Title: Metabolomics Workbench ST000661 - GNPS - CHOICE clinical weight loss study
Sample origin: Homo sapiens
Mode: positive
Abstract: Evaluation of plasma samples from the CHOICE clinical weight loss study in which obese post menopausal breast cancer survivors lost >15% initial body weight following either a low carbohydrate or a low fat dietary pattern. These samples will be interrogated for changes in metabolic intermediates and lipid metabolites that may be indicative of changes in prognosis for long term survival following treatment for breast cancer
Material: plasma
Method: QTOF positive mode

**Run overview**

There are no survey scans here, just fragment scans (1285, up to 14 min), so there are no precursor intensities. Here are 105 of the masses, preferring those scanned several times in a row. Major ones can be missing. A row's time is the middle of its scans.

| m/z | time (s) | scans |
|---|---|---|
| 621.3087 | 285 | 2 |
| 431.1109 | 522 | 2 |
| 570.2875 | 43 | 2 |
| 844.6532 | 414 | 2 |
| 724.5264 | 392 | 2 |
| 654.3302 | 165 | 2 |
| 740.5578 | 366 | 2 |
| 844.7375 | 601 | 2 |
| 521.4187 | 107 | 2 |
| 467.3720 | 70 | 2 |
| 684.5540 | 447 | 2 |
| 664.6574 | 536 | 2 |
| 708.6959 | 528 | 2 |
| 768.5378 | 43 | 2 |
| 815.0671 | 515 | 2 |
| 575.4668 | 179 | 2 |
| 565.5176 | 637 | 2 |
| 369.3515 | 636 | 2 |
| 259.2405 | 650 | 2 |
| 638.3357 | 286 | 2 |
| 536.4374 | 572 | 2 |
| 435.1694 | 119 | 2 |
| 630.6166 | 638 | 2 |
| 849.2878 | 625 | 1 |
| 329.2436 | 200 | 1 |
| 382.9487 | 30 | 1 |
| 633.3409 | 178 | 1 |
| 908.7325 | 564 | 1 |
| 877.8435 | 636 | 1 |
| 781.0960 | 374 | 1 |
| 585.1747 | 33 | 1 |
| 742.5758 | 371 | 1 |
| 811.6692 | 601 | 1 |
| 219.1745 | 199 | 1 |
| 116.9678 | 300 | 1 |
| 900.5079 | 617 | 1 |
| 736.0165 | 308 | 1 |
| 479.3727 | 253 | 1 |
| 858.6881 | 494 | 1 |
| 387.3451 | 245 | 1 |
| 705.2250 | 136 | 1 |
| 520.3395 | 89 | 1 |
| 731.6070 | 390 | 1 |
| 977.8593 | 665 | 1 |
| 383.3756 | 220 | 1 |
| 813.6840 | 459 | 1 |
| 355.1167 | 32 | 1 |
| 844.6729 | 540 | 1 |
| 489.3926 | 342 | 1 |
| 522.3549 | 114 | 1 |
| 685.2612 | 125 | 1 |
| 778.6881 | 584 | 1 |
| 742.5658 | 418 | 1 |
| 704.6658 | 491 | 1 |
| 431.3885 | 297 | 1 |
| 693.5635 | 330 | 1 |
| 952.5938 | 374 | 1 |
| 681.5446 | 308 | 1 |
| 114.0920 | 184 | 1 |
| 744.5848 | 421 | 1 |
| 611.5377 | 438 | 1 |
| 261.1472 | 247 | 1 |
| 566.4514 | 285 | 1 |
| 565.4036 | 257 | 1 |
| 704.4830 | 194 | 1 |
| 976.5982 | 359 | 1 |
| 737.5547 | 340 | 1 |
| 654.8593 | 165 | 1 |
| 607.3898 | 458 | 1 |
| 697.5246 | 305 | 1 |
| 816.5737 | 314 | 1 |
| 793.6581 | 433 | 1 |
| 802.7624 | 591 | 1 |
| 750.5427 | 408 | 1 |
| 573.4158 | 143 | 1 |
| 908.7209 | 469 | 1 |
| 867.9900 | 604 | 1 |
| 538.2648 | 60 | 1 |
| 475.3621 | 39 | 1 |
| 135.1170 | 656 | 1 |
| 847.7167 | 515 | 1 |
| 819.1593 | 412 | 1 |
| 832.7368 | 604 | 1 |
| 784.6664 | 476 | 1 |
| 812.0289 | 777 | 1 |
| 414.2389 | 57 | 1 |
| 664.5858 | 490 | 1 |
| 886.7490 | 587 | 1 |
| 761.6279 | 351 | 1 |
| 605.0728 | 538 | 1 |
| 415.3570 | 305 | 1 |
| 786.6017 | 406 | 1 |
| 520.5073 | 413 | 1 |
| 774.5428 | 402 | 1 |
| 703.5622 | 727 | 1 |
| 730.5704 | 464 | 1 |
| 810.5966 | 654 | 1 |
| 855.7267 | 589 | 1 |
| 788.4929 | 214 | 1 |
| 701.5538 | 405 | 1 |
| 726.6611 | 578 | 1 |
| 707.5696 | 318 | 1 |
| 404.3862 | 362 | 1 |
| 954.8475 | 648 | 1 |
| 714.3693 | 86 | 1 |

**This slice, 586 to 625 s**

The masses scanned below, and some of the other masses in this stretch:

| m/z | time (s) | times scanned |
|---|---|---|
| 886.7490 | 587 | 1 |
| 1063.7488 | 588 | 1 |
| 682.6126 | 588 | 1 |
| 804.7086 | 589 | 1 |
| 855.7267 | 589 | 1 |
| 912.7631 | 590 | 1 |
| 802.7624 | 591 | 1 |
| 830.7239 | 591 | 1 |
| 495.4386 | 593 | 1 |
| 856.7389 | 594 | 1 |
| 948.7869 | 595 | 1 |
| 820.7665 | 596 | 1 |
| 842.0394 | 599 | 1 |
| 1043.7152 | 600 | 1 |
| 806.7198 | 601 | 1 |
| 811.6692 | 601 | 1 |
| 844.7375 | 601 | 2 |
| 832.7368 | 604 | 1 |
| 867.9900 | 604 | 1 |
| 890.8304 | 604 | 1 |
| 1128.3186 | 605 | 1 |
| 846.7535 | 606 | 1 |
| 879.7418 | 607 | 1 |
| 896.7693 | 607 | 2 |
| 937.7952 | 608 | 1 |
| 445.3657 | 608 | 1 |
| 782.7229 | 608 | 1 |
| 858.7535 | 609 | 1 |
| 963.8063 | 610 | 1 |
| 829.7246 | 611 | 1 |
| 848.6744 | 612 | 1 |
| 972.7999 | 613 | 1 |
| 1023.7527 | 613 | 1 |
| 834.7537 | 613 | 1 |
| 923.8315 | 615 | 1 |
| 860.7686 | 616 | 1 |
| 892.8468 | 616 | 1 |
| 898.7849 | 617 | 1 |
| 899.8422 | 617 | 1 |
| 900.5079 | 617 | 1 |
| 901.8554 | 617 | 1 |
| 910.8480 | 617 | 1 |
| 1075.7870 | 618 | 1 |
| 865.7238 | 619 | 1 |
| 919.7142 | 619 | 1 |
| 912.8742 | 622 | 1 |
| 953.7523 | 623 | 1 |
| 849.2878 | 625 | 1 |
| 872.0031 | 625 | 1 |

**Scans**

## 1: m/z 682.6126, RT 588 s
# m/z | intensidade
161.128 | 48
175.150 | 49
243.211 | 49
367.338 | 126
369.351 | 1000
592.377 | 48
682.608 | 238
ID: [M+NH4]+ of CE 18:2;O, C45H76O3. A better scan would help confirm this. Estimated probability 0.92.
Fragment ions:
  682.608 = precursor
  369.351 = C27H45+
  243.211 = C18H27+

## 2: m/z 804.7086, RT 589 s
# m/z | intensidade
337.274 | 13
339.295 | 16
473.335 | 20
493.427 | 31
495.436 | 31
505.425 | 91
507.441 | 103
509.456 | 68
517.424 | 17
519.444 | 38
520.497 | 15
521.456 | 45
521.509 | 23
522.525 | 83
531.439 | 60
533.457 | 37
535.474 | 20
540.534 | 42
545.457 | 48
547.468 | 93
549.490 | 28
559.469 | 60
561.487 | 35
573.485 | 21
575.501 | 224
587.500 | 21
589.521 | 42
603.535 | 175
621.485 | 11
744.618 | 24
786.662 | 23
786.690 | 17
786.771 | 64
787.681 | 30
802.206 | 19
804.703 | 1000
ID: Level 4: C50H94NO6+.
Fragment ions:
  804.703 = precursor
  787.681 = C50H91O6+ loss of NH3
  603.535 = C39H71O4+
  589.521 = C38H69O4+
  575.501 = C37H67O4+
  561.487 = C36H65O4+
  549.490 = C35H65O4+
  545.457 = C35H61O4+
  540.534 = C34H70NO3+
  535.474 = C34H63O4+
  533.457 = C34H61O4+
  522.525 = C34H68NO2+
  521.456 = C33H61O4+
  517.424 = C33H57O4+
  509.456 = C32H61O4+
  507.441 = C32H59O4+
  505.425 = C32H57O4+
  493.427 = C31H57O4+
  337.274 = C21H37O3+

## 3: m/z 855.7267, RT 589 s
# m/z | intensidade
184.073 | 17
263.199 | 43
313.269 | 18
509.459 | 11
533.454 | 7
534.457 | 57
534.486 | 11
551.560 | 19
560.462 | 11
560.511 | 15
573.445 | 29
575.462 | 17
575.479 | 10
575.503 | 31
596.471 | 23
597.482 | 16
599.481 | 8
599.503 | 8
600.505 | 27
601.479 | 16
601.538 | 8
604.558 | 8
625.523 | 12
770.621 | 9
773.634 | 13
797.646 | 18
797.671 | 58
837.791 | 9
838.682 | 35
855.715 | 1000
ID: Ion formula probably C54H96NO6+. What was isolated is the M+1 isotope of that ion.

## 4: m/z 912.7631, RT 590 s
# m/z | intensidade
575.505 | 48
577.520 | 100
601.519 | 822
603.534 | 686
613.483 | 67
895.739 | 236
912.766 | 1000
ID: Ion formula probably C57H102NO7+.
Fragment ions:
  912.766 = precursor
  895.739 = C57H99O7+ loss of NH3
  613.483 = C39H65O5+
  603.534 = C39H71O4+
  601.519 = C39H69O4+
  577.520 = C37H69O4+
  575.505 = C37H67O4+

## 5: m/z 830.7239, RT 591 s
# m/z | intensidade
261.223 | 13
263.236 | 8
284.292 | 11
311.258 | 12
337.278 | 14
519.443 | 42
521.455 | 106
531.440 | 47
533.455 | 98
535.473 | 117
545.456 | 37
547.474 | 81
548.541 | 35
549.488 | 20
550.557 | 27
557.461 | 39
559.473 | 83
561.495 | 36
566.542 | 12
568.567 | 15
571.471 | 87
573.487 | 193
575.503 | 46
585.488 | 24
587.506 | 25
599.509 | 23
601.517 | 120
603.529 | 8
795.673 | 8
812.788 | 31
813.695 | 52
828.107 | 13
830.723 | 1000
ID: Lipid: TG 49:4 (C52H92O6, [M+NH4]+).
Fragment ions:
  830.723 = precursor
  813.695 = C52H93O6+ loss of NH3
  601.517 = C39H69O4+
  587.506 = C38H67O4+
  585.488 = C38H65O4+
  575.503 = C37H67O4+
  573.487 = C37H65O4+
  571.471 = C37H63O4+
  568.567 = C36H74NO3+
  559.473 = C36H63O4+
  550.557 = C36H72NO2+
  549.488 = C35H65O4+
  548.541 = C36H70NO2+
  547.474 = C35H63O4+
  545.456 = C35H61O4+
  535.473 = C34H63O4+
  533.455 = C34H61O4+
  531.440 = C34H59O4+
  521.455 = C33H61O4+
  519.443 = C33H59O4+
  311.258 = C19H35O3+
  261.223 = C18H29O+

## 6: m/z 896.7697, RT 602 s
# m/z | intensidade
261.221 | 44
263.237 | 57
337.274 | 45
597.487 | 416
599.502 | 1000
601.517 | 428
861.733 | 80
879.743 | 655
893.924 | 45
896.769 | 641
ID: Lipid: TG 54:6 (C57H98O6, [M+NH4]+). Sum composition; the individual chains are not resolved.
Fragment ions:
  896.769 = precursor
  879.743 = C57H99O6+ loss of NH3
  861.733 = C57H97O5+ loss of H2O + NH3
  599.502 = C39H67O4+
  597.487 = C39H65O4+
  337.274 = C21H37O3+
  263.237 = C18H31O+
  261.221 = C18H29O+

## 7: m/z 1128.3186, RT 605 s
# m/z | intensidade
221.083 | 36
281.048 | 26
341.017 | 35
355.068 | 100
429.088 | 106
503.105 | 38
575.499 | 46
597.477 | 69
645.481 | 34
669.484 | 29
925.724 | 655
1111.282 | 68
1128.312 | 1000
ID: Likely siloxane background ion. Estimated probability 0.95.

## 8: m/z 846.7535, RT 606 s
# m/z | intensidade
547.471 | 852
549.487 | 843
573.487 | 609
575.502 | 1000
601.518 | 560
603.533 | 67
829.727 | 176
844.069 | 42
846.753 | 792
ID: Lipid: TG 50:3 (C53H96O6, [M+NH4]+).
Fragment ions:
  846.753 = precursor
  829.727 = C53H97O6+ loss of NH3
  603.533 = C39H71O4+
  601.518 = C39H69O4+
  575.502 = C37H67O4+
  573.487 = C37H65O4+
  549.487 = C35H65O4+
  547.471 = C35H63O4+

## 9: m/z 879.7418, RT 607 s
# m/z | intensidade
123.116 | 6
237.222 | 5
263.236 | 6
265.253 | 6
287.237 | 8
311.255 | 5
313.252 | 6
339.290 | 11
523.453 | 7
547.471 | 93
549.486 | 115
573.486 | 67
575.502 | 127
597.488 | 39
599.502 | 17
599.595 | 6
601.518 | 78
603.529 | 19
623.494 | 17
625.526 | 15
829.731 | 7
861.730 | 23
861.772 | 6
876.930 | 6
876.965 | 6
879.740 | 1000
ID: Appears at about the same time as scan 6, and together they fit one molecule, C57H98O6, as [M+NH4]+ there and [M+H]+ here. So this ion is probably C57H99O6+.
Fragment ions:
  879.740 = precursor
  829.731 = C53H97O6+ loss of C4H2
  601.518 = C39H69O4+
  599.502 = C39H67O4+
  597.488 = C39H65O4+
  575.502 = C37H67O4+
  573.486 = C37H65O4+
  549.486 = C35H65O4+
  547.471 = C35H63O4+
  523.453 = C36H59O2+
  339.290 = C21H39O3+
  313.252 = C22H33O+
  287.237 = C20H31O+
  265.253 = C18H33O+
  263.236 = C18H31O+
  237.222 = C16H29O+
  123.116 = C9H15+

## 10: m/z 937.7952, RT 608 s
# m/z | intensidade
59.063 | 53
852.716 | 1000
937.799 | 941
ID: Ion formula probably C59H110KO5+. This ion alone may not settle the call.

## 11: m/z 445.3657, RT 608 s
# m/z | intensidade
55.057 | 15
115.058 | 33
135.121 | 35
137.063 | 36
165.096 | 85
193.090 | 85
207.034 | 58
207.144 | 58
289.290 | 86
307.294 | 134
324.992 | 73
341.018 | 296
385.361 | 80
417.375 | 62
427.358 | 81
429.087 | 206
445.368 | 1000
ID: Likely siloxane background ion. Estimated probability 0.95.

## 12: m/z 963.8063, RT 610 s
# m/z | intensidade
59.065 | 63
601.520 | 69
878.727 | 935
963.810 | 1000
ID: Ion formula probably C61H107N2O6+. This ion alone may not settle the call.

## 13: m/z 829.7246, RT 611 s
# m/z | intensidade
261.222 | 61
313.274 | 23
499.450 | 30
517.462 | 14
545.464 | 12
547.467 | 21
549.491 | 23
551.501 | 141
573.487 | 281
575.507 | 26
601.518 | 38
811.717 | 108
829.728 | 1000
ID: Comes out with scan 8, and the two masses fit one molecule, C53H96O6, as [M+NH4]+ there and [M+H]+ here. That would make the ion C53H97O6+.
Fragment ions:
  829.728 = precursor
  811.717 = C53H95O5+ loss of H2O
  601.518 = C39H69O4+
  575.507 = C37H67O4+
  573.487 = C37H65O4+
  549.491 = C35H65O4+
  517.462 = C34H61O3+
  499.450 = C34H59O2+
  313.274 = C19H37O3+
  261.222 = C18H29O+

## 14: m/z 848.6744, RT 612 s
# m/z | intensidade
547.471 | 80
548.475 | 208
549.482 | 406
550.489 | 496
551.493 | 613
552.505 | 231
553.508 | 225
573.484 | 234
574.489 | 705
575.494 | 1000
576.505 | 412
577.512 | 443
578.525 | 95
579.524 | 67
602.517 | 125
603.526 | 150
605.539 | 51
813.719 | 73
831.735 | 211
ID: Ion formula probably C54H90NO6+.

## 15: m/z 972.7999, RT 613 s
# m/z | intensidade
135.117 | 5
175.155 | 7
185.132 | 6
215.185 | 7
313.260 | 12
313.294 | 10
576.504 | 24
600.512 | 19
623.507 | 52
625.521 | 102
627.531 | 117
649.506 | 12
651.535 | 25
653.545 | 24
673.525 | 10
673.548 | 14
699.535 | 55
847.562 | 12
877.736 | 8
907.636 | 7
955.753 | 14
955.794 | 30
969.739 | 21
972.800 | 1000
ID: Composition C63H106NO6+; not identified further.

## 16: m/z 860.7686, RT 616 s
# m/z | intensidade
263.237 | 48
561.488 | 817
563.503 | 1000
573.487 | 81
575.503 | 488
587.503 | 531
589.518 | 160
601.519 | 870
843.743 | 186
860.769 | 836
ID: [M+NH4]+ of TG 51:3, C54H98O6 (rule-based lipid annotation).
Fragment ions:
  860.769 = precursor
  843.743 = C54H99O6+ loss of NH3
  601.519 = C39H69O4+
  589.518 = C38H69O4+
  587.503 = C38H67O4+
  575.503 = C37H67O4+
  573.487 = C37H65O4+
  563.503 = C36H67O4+
  561.488 = C36H65O4+
  263.237 = C18H31O+

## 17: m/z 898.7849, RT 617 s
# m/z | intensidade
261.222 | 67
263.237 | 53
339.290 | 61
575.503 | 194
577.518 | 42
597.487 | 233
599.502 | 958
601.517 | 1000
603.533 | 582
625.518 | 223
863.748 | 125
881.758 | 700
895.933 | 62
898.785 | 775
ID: Lipid: TG 54:5 (C57H100O6, [M+NH4]+).
Fragment ions:
  898.785 = precursor
  881.758 = C57H101O6+ loss of NH3
  863.748 = C57H99O5+ loss of H2O + NH3
  625.518 = C41H69O4+
  603.533 = C39H71O4+
  601.517 = C39H69O4+
  599.502 = C39H67O4+
  597.487 = C39H65O4+
  577.518 = C37H69O4+
  575.503 = C37H67O4+
  339.290 = C21H39O3+
  263.237 = C18H31O+
  261.222 = C18H29O+

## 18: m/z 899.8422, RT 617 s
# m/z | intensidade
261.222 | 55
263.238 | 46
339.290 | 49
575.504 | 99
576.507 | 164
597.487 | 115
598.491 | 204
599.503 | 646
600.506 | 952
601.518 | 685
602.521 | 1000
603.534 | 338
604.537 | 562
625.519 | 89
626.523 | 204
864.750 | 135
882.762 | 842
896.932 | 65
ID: Ion formula probably C59H111O5+. This ion alone may not settle the call.

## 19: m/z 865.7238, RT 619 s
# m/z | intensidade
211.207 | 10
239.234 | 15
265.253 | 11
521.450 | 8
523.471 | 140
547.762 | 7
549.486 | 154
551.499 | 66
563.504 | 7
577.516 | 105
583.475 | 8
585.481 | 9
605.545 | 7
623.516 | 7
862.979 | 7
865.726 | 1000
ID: Elutes with scan 16, and the two masses fit one molecule, C54H98O6, as [M+NH4]+ there and [M+Na]+ here. That would make the ion C54H98NaO6+.
Fragment ions:
  865.726 = precursor
  583.475 = C38H63O4+
  577.516 = C35H70NaO4+
  551.499 = C33H68NaO4+
  265.253 = C18H33O+

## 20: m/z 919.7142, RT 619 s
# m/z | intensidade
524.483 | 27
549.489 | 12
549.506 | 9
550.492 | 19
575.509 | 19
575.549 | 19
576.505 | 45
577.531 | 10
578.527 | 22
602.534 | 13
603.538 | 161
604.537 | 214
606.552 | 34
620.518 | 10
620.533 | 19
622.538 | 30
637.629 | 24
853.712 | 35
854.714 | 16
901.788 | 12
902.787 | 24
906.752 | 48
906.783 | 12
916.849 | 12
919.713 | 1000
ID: Comes out with scan 17, and together they fit one molecule, C57H100O6, as [M+NH4]+ there and [M+K]+ here. So this ion is probably C57H100KO6+.
Fragment ions:
  919.713 = precursor
  637.629 = C45H81O+
  606.552 = C41H75K+•
  604.537 = C41H73K+•
  603.538 = C39H71O4+
  577.531 = C36H74KO2+
  576.505 = C39H69K+•
  549.506 = C39H65O+
  549.489 = C35H65O4+

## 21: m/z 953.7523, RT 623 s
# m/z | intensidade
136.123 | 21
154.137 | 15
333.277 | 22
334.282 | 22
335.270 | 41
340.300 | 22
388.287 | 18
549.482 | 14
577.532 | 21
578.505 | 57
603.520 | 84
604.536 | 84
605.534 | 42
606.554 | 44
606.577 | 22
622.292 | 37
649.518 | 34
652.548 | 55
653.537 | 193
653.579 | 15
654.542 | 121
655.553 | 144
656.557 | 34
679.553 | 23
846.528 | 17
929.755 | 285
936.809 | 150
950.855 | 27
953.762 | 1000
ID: Ion formula probably C61H102NaO6+. A better scan would help confirm this.

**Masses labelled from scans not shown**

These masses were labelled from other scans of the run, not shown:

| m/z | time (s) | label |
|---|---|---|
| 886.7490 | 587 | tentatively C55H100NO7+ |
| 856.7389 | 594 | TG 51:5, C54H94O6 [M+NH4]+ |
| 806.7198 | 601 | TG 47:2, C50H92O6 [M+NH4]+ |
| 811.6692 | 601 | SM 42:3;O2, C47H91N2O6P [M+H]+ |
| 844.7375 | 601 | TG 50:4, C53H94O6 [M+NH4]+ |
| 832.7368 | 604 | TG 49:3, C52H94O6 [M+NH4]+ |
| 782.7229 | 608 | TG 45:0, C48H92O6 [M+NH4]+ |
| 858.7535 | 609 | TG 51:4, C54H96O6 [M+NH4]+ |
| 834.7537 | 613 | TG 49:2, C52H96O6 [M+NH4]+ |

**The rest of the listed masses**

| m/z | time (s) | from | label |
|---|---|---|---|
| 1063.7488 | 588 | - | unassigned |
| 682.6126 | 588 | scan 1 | likely CE 18:2;O, C45H76O3 [M+NH4]+ |
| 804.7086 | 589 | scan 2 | C50H94NO6+ |
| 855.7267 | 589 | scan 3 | perhaps an isotope peak of C54H96NO6+ |
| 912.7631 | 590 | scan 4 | tentatively C57H102NO7+ |
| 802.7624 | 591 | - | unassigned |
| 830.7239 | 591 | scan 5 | TG 49:4, C52H92O6 [M+NH4]+ |
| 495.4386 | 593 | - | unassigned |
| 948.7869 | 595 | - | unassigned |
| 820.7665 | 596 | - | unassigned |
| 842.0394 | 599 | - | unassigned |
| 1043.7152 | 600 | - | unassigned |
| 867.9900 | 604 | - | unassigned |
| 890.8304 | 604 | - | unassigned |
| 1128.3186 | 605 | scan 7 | probably a siloxane background ion |
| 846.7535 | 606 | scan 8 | TG 50:3, C53H96O6 [M+NH4]+ |
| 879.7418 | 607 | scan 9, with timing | probably [M+H]+ of the molecule that gives 896.7693 (TG 54:6) |
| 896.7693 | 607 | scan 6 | TG 54:6, C57H98O6 [M+NH4]+ |
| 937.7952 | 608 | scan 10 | tentatively C59H110KO5+ |
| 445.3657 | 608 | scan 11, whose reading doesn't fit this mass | unassigned |
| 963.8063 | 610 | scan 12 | tentatively C61H107N2O6+ |
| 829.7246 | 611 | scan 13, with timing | probably [M+H]+ of the molecule that gives 846.7535 (TG 50:3) |
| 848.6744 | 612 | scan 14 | tentatively C54H90NO6+ |
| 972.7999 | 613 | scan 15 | probably C63H106NO6+ |
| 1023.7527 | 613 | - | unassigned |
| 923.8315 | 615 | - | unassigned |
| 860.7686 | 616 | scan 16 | TG 51:3, C54H98O6 [M+NH4]+ |
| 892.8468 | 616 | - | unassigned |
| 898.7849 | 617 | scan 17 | TG 54:5, C57H100O6 [M+NH4]+ |
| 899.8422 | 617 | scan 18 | tentatively C59H111O5+ |
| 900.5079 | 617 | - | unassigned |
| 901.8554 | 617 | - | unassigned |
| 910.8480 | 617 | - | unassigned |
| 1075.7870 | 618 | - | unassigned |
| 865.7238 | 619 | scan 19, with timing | probably [M+Na]+ of the molecule that gives 860.7686 (TG 51:3) |
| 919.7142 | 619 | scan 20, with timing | probably [M+K]+ of the molecule that gives 898.7849 (TG 54:5) |
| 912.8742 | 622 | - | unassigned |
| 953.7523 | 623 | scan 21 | tentatively C61H102NaO6+ |
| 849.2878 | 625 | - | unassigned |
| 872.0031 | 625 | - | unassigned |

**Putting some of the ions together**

- At 606 s, 2 masses probably come from one molecule, TG 50:3 (C53H96O6): 846.7535 [M+NH4]+ and 829.7246 [M+H]+.
- At 607 s, 2 masses probably come from one molecule, TG 54:6 (C57H98O6): 896.7693 [M+NH4]+ and 879.7418 [M+H]+.
- At 616 s, 2 masses probably come from one molecule, TG 51:3 (C54H98O6): 860.7686 [M+NH4]+ and 865.7238 [M+Na]+.
- At 617 s, 2 masses probably come from one molecule, TG 54:5 (C57H100O6): 898.7849 [M+NH4]+ and 919.7142 [M+K]+.